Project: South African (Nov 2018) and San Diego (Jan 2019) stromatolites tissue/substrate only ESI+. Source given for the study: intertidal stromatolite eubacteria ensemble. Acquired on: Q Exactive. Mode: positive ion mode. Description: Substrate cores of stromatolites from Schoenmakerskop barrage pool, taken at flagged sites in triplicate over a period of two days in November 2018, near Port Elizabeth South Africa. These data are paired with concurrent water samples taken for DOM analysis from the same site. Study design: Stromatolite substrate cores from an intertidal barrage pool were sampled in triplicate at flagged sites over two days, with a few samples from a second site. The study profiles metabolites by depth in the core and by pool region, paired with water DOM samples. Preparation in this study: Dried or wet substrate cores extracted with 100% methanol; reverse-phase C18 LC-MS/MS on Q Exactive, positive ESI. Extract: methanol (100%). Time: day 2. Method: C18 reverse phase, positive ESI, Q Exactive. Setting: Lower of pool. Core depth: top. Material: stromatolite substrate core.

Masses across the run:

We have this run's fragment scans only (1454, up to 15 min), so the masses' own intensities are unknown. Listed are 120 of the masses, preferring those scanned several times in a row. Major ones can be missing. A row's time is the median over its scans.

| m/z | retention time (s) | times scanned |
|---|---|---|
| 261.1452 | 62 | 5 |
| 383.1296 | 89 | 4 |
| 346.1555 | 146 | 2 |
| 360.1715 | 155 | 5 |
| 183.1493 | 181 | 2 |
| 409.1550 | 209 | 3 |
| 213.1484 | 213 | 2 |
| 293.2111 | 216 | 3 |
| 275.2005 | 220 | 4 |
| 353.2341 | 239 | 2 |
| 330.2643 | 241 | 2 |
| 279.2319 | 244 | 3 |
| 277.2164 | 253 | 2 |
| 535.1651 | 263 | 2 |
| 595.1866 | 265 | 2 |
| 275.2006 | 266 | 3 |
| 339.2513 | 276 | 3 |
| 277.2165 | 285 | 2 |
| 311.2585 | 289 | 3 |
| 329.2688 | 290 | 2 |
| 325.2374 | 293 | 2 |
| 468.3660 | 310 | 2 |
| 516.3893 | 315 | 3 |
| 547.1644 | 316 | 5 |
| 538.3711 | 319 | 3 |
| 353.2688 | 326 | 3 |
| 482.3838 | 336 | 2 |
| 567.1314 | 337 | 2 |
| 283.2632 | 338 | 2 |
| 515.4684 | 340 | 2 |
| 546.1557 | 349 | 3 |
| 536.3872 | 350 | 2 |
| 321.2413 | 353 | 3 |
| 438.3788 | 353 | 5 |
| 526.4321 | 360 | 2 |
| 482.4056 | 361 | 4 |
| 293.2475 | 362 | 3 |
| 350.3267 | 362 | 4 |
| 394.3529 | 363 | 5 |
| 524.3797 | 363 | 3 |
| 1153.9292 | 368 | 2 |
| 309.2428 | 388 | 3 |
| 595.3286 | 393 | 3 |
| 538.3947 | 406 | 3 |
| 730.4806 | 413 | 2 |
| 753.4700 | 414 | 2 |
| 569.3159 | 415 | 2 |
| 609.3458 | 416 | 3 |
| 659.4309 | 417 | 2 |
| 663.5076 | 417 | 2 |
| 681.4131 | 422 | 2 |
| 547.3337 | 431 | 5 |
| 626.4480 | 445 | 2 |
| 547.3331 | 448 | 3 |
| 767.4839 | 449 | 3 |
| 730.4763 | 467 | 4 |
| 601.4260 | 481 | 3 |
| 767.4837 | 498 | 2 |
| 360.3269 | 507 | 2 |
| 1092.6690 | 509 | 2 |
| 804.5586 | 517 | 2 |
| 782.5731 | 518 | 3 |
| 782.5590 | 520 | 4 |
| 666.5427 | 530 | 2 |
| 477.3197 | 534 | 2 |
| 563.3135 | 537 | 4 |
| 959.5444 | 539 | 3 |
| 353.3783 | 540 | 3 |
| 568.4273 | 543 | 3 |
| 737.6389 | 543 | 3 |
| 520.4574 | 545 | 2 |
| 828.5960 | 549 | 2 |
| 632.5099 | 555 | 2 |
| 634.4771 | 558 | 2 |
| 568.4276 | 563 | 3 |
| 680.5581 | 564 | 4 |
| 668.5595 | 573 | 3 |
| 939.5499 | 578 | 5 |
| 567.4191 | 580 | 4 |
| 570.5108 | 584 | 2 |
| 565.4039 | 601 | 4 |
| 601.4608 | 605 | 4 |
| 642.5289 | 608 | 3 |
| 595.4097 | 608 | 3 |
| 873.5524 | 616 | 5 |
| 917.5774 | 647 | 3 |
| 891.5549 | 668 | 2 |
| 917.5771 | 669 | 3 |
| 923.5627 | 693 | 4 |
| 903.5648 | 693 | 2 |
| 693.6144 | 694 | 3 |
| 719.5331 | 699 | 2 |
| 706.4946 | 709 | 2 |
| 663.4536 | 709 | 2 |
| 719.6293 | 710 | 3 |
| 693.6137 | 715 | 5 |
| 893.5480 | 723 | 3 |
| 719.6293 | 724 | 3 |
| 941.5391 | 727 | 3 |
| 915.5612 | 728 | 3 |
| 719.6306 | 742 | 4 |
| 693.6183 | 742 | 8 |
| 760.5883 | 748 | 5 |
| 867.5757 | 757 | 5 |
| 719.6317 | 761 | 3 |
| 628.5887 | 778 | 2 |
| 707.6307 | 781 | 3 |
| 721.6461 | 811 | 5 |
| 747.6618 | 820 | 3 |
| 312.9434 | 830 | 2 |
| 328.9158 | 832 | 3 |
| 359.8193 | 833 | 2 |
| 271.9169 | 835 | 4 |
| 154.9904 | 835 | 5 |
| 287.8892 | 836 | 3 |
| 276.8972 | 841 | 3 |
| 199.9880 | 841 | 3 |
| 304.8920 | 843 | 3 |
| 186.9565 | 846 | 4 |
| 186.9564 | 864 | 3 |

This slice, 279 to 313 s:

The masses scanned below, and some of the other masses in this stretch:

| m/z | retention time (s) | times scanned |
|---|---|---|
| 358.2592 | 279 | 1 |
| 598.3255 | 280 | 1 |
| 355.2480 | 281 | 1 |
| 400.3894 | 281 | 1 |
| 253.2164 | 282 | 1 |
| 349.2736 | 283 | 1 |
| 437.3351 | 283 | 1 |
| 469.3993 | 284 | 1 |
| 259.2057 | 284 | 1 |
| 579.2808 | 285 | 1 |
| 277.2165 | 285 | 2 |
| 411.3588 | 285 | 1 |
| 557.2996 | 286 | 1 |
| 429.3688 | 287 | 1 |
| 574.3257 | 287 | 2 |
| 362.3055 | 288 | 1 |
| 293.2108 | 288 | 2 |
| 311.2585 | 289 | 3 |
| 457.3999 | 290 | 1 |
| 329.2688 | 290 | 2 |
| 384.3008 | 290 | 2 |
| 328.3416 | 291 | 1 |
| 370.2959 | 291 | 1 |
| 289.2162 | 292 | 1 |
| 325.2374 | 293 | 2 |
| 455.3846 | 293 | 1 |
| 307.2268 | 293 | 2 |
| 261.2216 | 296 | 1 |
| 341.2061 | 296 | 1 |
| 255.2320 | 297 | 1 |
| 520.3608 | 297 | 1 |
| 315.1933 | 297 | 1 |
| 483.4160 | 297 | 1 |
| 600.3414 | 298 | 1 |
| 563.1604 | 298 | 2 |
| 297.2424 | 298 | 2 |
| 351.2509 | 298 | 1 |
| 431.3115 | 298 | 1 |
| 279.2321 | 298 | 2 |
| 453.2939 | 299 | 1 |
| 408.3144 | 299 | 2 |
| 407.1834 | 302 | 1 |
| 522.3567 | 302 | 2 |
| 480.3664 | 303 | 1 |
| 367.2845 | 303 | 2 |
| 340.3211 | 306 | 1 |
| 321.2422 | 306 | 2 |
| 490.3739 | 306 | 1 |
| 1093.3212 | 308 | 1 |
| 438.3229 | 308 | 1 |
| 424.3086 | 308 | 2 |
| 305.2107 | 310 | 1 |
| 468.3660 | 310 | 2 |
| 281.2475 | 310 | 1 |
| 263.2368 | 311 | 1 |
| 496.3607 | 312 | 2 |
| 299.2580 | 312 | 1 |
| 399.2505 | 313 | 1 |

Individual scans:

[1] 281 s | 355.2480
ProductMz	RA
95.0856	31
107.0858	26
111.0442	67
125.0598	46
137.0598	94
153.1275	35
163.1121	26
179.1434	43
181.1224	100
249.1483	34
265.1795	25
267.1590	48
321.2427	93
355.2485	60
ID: Ion formula C20H35O5+; adduct and structure open.

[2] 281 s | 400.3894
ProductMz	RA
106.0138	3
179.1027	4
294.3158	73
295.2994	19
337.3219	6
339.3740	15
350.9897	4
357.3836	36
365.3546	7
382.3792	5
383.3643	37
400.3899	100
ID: Tentative composition C23H50N3O2+.

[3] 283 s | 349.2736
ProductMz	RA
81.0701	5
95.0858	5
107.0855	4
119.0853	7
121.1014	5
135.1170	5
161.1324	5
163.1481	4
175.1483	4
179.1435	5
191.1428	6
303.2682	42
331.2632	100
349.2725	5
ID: Ion C22H37O3+, likely [M+H]+ of C22H36O3; structure open.

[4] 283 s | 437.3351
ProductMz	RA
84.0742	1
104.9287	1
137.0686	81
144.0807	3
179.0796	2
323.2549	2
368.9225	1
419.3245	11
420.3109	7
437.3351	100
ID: Ion C23H46N2NaO4+, likely [M+Na]+ of C23H46N2O4; structure open.

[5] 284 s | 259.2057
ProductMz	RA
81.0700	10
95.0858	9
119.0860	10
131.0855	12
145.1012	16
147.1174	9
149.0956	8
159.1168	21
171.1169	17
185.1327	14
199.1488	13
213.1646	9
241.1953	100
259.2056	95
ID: Ion formula C18H27O+; adduct and structure open.

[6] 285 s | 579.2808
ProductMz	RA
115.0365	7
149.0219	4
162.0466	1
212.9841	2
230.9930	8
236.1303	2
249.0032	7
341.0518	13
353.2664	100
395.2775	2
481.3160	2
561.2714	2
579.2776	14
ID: Likely the lipid SQMG 16:0 (C25H48O11S, [M+Na]+).

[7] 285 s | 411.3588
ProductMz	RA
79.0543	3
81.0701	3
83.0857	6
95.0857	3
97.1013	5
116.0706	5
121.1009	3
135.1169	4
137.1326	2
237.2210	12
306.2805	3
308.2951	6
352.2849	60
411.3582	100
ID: Tentative composition C24H47N2O3+. Class: Carboxylic acids and derivatives.

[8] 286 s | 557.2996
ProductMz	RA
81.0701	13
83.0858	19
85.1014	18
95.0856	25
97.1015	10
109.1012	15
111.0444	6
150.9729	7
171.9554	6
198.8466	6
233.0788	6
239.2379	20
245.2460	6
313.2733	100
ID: Comes out with scan 6, and the two masses fit one molecule, C25H48O11S, as [M+Na]+ there and [M+H]+ here. That would make the ion C25H49O11S+.

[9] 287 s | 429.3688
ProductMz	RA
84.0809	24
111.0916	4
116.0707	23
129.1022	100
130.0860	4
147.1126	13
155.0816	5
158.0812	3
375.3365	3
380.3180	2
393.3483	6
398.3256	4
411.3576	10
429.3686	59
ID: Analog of 3-hydroxytetradecanoyl lysine (CCCCCCCCCCCC(O)CC(=O)NC(CCCCN)C(=O)O); mass difference +56.0626, +C4H8. Formula C24H48N2O4, [M+H]+. Suggests C4H8 more (longer chain). The scaffold is a hypothesis.

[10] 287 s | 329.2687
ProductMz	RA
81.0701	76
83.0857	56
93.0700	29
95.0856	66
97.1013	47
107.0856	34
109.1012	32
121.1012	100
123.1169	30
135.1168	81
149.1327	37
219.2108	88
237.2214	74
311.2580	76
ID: Ion formula C19H37O4+; adduct and structure open. Class: Glycerolipids.

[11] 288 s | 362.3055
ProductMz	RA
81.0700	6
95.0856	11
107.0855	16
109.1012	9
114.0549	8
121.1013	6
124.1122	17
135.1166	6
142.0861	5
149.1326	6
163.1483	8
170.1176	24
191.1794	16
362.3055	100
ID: Ion formula C23H40NO2+; adduct and structure open.

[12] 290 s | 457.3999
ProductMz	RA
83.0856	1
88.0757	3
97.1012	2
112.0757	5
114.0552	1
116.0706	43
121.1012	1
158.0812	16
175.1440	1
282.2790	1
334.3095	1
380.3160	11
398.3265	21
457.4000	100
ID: Ion formula C26H53N2O4+; adduct and structure open.

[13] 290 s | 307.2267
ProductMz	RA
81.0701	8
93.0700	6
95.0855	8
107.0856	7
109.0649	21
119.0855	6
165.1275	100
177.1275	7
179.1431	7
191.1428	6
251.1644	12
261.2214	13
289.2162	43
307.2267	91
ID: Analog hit: FA 18:3;O | [M+H-H2O]+ | delta +30.0106 | +CH2O. Ion formula C19H31O3+. The formula is firmer than the structure.

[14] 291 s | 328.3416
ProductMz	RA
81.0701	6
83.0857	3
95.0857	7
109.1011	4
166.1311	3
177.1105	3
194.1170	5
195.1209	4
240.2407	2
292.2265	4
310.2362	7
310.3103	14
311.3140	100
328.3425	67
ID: Losses from the precursor: NH3 to 311.3140. Small ions: 95.0857 C7H11+, 81.0701 C6H9+.

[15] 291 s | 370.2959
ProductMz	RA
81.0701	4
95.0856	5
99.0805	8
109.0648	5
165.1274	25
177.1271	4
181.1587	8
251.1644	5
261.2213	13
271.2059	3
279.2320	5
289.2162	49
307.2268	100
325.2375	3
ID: Ion formula C21H40NO4+; adduct and structure open.

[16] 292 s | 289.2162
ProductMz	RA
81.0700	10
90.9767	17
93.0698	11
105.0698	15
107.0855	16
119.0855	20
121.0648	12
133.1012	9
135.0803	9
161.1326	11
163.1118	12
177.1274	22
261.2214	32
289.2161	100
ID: Ion formula C19H29O2+; adduct and structure open.

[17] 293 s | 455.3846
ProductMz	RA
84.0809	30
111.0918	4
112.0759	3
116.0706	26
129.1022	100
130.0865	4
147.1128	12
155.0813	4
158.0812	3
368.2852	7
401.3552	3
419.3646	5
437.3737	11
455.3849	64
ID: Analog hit: Lys-C16:0 | CCCCCCCCCCCCCCCC(=O)NC(CCCCN)C(=O)O | [M+H]+ | delta +70.0419 | +C4H6O. Formula C26H50N2O4, [M+H]+. The link is tentative.

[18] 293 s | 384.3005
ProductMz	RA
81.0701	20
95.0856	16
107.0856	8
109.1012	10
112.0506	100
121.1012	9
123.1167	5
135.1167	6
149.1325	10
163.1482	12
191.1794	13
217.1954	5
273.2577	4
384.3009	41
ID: Ion C24H38N3O+, likely [M+H]+ of C24H37N3O; structure open.

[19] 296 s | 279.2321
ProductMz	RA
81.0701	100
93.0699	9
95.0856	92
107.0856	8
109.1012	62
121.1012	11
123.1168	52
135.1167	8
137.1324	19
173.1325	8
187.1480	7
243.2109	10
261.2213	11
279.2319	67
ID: [M+H]+ of FA 18:3, C18H30O2; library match, given at the level the spectrum supports. The chain is known only by its carbons and double bonds.

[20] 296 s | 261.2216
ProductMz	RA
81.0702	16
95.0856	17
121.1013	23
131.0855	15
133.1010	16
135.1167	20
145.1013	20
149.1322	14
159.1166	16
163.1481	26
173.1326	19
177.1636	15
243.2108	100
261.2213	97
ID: Appears at about the same time as scan 19, and the two masses fit one molecule, C18H30O2, as [M+H]+ there and [M+H-H2O]+ here. So this ion is probably C18H29O+.

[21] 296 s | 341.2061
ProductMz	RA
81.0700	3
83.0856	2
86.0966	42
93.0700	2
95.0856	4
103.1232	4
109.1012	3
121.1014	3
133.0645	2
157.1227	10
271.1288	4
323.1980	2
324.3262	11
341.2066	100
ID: Small ions: 157.1227 C9H17O2+, 109.1012 C8H13+, 103.1232 C5H15N2+, 95.0856 C7H11+, 86.0966 C5H12N+. Candidate ion formulas, none certain: C17H29N2O5+ 0.70. The first would be C17H28N2O5 as [M+H]+.

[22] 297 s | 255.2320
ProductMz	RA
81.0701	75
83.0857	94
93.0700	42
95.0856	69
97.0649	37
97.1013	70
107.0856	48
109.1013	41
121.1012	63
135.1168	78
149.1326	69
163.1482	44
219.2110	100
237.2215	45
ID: Ion formula C16H31O2+; adduct and structure open. Class: Fatty Acyls.

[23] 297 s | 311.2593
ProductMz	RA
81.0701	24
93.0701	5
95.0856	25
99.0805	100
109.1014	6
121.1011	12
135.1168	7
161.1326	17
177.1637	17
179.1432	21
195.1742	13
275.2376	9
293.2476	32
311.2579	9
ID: Ion formula C19H35O3+; adduct and structure open.

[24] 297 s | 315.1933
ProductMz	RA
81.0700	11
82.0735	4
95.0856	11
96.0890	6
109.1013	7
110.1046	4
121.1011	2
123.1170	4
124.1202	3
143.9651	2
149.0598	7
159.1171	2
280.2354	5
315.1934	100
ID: Ion formula C18H28NaO3+; adduct and structure open. This ion alone may not settle the call.

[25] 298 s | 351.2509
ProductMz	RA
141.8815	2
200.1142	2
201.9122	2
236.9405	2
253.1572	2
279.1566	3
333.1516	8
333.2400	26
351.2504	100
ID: [M+Na]+ of MG 16:1, C19H36O4. This ion alone may not settle the call.

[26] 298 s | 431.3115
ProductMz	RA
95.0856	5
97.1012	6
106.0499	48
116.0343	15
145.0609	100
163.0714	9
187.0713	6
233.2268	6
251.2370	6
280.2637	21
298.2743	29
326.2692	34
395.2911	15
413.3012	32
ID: Ion C22H43N2O6+, likely [M+H]+ of C22H42N2O6; structure open. Class: Carboxylic acids and derivatives.

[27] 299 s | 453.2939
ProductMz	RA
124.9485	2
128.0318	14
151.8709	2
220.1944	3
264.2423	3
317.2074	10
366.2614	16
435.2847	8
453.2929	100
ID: Comes out with scan 26, and the two masses fit one molecule, C22H42N2O6, as [M+H]+ there and [M+Na]+ here. So this ion is probably C22H42N2NaO6+.

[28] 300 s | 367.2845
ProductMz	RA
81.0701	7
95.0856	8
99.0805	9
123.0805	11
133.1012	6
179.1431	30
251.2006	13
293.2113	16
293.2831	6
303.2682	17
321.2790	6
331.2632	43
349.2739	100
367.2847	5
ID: Level 3: related to FA 18:2;O, with +C4H6O (+70.0419 Da). Formula C22H38O4, [M+H]+. Treat the relationship as a lead only.

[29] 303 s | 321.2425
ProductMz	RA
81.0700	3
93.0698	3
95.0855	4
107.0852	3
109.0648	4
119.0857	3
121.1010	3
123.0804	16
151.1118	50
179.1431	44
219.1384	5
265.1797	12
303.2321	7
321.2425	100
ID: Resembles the [M+H-H2O]+ spectrum of FA 18:3;O (m/z 277.2162); the precursor differs by +C2H4O. That gives C20H33O3+. The link is tentative.

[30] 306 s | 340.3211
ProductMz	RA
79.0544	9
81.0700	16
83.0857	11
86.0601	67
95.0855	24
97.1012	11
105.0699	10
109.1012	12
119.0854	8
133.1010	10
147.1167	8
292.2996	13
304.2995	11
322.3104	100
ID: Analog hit: SPB 17:1;O2 | [M+H]+ | delta +54.0470 | +C4H6. So [M+H]+ of C21H41NO2. Treat the relationship as a lead only.

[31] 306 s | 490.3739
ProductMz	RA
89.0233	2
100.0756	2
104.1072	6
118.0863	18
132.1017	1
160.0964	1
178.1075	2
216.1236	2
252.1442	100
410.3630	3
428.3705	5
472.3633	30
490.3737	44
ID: Tentative composition C26H52NO7+.

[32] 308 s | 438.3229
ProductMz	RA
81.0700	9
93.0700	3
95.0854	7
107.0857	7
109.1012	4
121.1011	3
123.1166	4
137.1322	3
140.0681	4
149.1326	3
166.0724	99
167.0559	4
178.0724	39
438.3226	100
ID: Ion C26H40N5O+, likely [M+H]+ of C26H39N5O; structure open. Class: Prenol lipids.
Chance of each structure for C26H39N5O [M+H]+: C=C1CCC2C(C)(C)CCCC2(C)C1CCC(C)=CCn1c(=O)n(C)c2ncnc(N)c21, p=0.14; CC(=CCn1c(=O)n(C)c2ncnc(N)c21)CCC1(C)C(C)CCC2(C)C(C)=CCCC21, p=0.09; C=C1CCC2C(C)(C)CCCC2(C)C1CCC(C)=CCn1c[n+](C)c2ncnc(N[O-])c21, p=0.04; something else, p=0.73

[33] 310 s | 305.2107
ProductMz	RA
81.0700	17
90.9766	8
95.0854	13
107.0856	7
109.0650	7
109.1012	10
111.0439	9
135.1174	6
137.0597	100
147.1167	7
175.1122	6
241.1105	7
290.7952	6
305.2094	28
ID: Ion formula C19H29O3+; adduct and structure open.
Chance of each structure for C19H28O3 [M+H]+: CC12CCCC1C1CCC3CC(=O)C(O)=C(O)C3(C)C1CC2, p=0.09; CC12CCC3C(CCC4C(=O)C(O)=CCC43C)C1CCC2O, p=0.04; CC12CCCC1C1CCC3=C(O)C(=O)CC(O)C3(C)C1CC2, p=0.03; something else, p=0.84

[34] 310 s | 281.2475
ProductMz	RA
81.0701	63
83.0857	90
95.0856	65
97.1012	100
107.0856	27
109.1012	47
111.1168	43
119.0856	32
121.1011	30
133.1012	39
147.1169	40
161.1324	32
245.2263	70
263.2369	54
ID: Ion C18H33O2+, likely [M+H]+ of C18H32O2; structure open.

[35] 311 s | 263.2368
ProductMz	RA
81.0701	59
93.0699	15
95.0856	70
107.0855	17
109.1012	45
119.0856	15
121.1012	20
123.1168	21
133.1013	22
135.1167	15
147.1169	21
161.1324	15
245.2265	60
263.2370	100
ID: Elutes with scan 34, and the two masses fit one molecule, C18H32O2, as [M+H]+ there and [M+H-H2O]+ here. The ion is then C18H31O+.

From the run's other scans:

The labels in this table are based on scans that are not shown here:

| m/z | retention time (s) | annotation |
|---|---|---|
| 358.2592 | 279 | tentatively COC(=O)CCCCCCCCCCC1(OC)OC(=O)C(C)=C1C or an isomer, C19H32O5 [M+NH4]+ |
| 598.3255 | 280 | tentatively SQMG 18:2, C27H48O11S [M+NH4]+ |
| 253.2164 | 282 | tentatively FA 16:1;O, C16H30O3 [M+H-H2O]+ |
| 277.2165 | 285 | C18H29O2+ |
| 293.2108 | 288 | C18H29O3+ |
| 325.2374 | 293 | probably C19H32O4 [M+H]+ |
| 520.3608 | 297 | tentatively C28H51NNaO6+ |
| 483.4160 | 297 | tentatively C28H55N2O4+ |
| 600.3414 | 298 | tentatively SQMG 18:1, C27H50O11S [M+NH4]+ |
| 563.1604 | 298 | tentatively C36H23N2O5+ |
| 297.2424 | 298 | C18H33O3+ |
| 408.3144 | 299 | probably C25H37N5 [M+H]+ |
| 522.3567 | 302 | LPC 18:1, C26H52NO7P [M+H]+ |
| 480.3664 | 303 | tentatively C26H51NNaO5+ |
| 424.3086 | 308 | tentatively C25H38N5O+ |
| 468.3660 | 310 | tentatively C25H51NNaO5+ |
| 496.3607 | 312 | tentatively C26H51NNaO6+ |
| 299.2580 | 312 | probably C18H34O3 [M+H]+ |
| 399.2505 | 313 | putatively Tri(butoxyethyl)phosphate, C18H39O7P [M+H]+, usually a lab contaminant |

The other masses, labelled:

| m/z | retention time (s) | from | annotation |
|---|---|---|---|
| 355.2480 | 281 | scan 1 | C20H35O5+ |
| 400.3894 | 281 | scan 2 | tentatively C23H50N3O2+ |
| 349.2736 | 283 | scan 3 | probably C22H36O3 [M+H]+ |
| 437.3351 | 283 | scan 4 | probably C23H46N2O4 [M+Na]+ |
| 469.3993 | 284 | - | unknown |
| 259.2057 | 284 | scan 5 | C18H27O+ |
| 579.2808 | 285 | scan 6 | likely SQMG 16:0, C25H48O11S [M+Na]+ |
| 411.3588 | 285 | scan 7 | tentatively C24H47N2O3+ |
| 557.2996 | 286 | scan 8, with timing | probably [M+H]+ of the molecule that gives 579.2808 (likely SQMG 16:0) |
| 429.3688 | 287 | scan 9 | probably C24H48N2O4 [M+H]+ |
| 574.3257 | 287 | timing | probably [M+NH4]+ of the molecule that gives 579.2808 (likely SQMG 16:0) |
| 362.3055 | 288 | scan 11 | C23H40NO2+ |
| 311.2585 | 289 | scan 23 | C19H35O3+ |
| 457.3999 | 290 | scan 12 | C26H53N2O4+ |
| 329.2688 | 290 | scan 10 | C19H37O4+ |
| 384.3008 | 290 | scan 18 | probably C24H37N3O [M+H]+ |
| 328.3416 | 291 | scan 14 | unknown |
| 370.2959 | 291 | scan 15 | C21H40NO4+ |
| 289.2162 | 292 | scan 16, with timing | probably [M+H-2H2O]+ of the molecule that gives 325.2374 (C19H32O4) |
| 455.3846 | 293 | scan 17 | probably C26H50N2O4 [M+H]+ |
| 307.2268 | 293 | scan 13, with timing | probably [M+H-H2O]+ of the molecule that gives 325.2374 (C19H32O4) |
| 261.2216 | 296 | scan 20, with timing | probably [M+H-H2O]+ of the molecule that gives 279.2321 (putatively FA 18:3) |
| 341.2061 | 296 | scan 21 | unknown |
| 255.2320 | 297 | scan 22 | C16H31O2+ |
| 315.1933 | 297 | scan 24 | probably C18H28NaO3+ |
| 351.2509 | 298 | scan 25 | likely MG 16:1, C19H36O4 [M+Na]+ |
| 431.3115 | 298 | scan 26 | probably C22H42N2O6 [M+H]+ |
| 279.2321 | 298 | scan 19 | putatively FA 18:3, C18H30O2 [M+H]+ |
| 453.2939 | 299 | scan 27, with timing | probably [M+Na]+ of the molecule that gives 431.3115 (C22H42N2O6) |
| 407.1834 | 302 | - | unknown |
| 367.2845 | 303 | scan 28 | probably C22H38O4 [M+H]+ |
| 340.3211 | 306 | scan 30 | probably C21H41NO2 [M+H]+ |
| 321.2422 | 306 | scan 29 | C20H33O3+ |
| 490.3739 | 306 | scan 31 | tentatively C26H52NO7+ |
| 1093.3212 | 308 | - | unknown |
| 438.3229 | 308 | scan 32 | probably C26H39N5O [M+H]+ |
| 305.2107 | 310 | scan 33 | C19H29O3+ |
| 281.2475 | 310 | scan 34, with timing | probably [M+H-H2O]+ of the molecule that gives 299.2580 (C18H34O3) |
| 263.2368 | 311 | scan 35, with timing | probably [M+H-2H2O]+ of the molecule that gives 299.2580 (C18H34O3) |

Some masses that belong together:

- At 285 s, 3 masses probably come from one molecule, likely SQMG 16:0 (C25H48O11S): 579.2808 [M+Na]+, 557.2996 [M+H]+ and 574.3257 [M+NH4]+.
- At 293 s, 3 masses probably come from one molecule, C19H32O4: 325.2374 [M+H]+, 307.2268 [M+H-H2O]+ and 289.2162 [M+H-2H2O]+.
- At 298 s, 2 masses probably come from one molecule, C22H42N2O6: 431.3115 [M+H]+ and 453.2939 [M+Na]+.
- At 298 s, 2 masses probably come from one molecule, putatively FA 18:3 (C18H30O2): 279.2321 [M+H]+ and 261.2216 [M+H-H2O]+.
- At 312 s, 3 masses probably come from one molecule, C18H34O3: 299.2580 [M+H]+, 281.2475 [M+H-H2O]+ and 263.2368 [M+H-2H2O]+.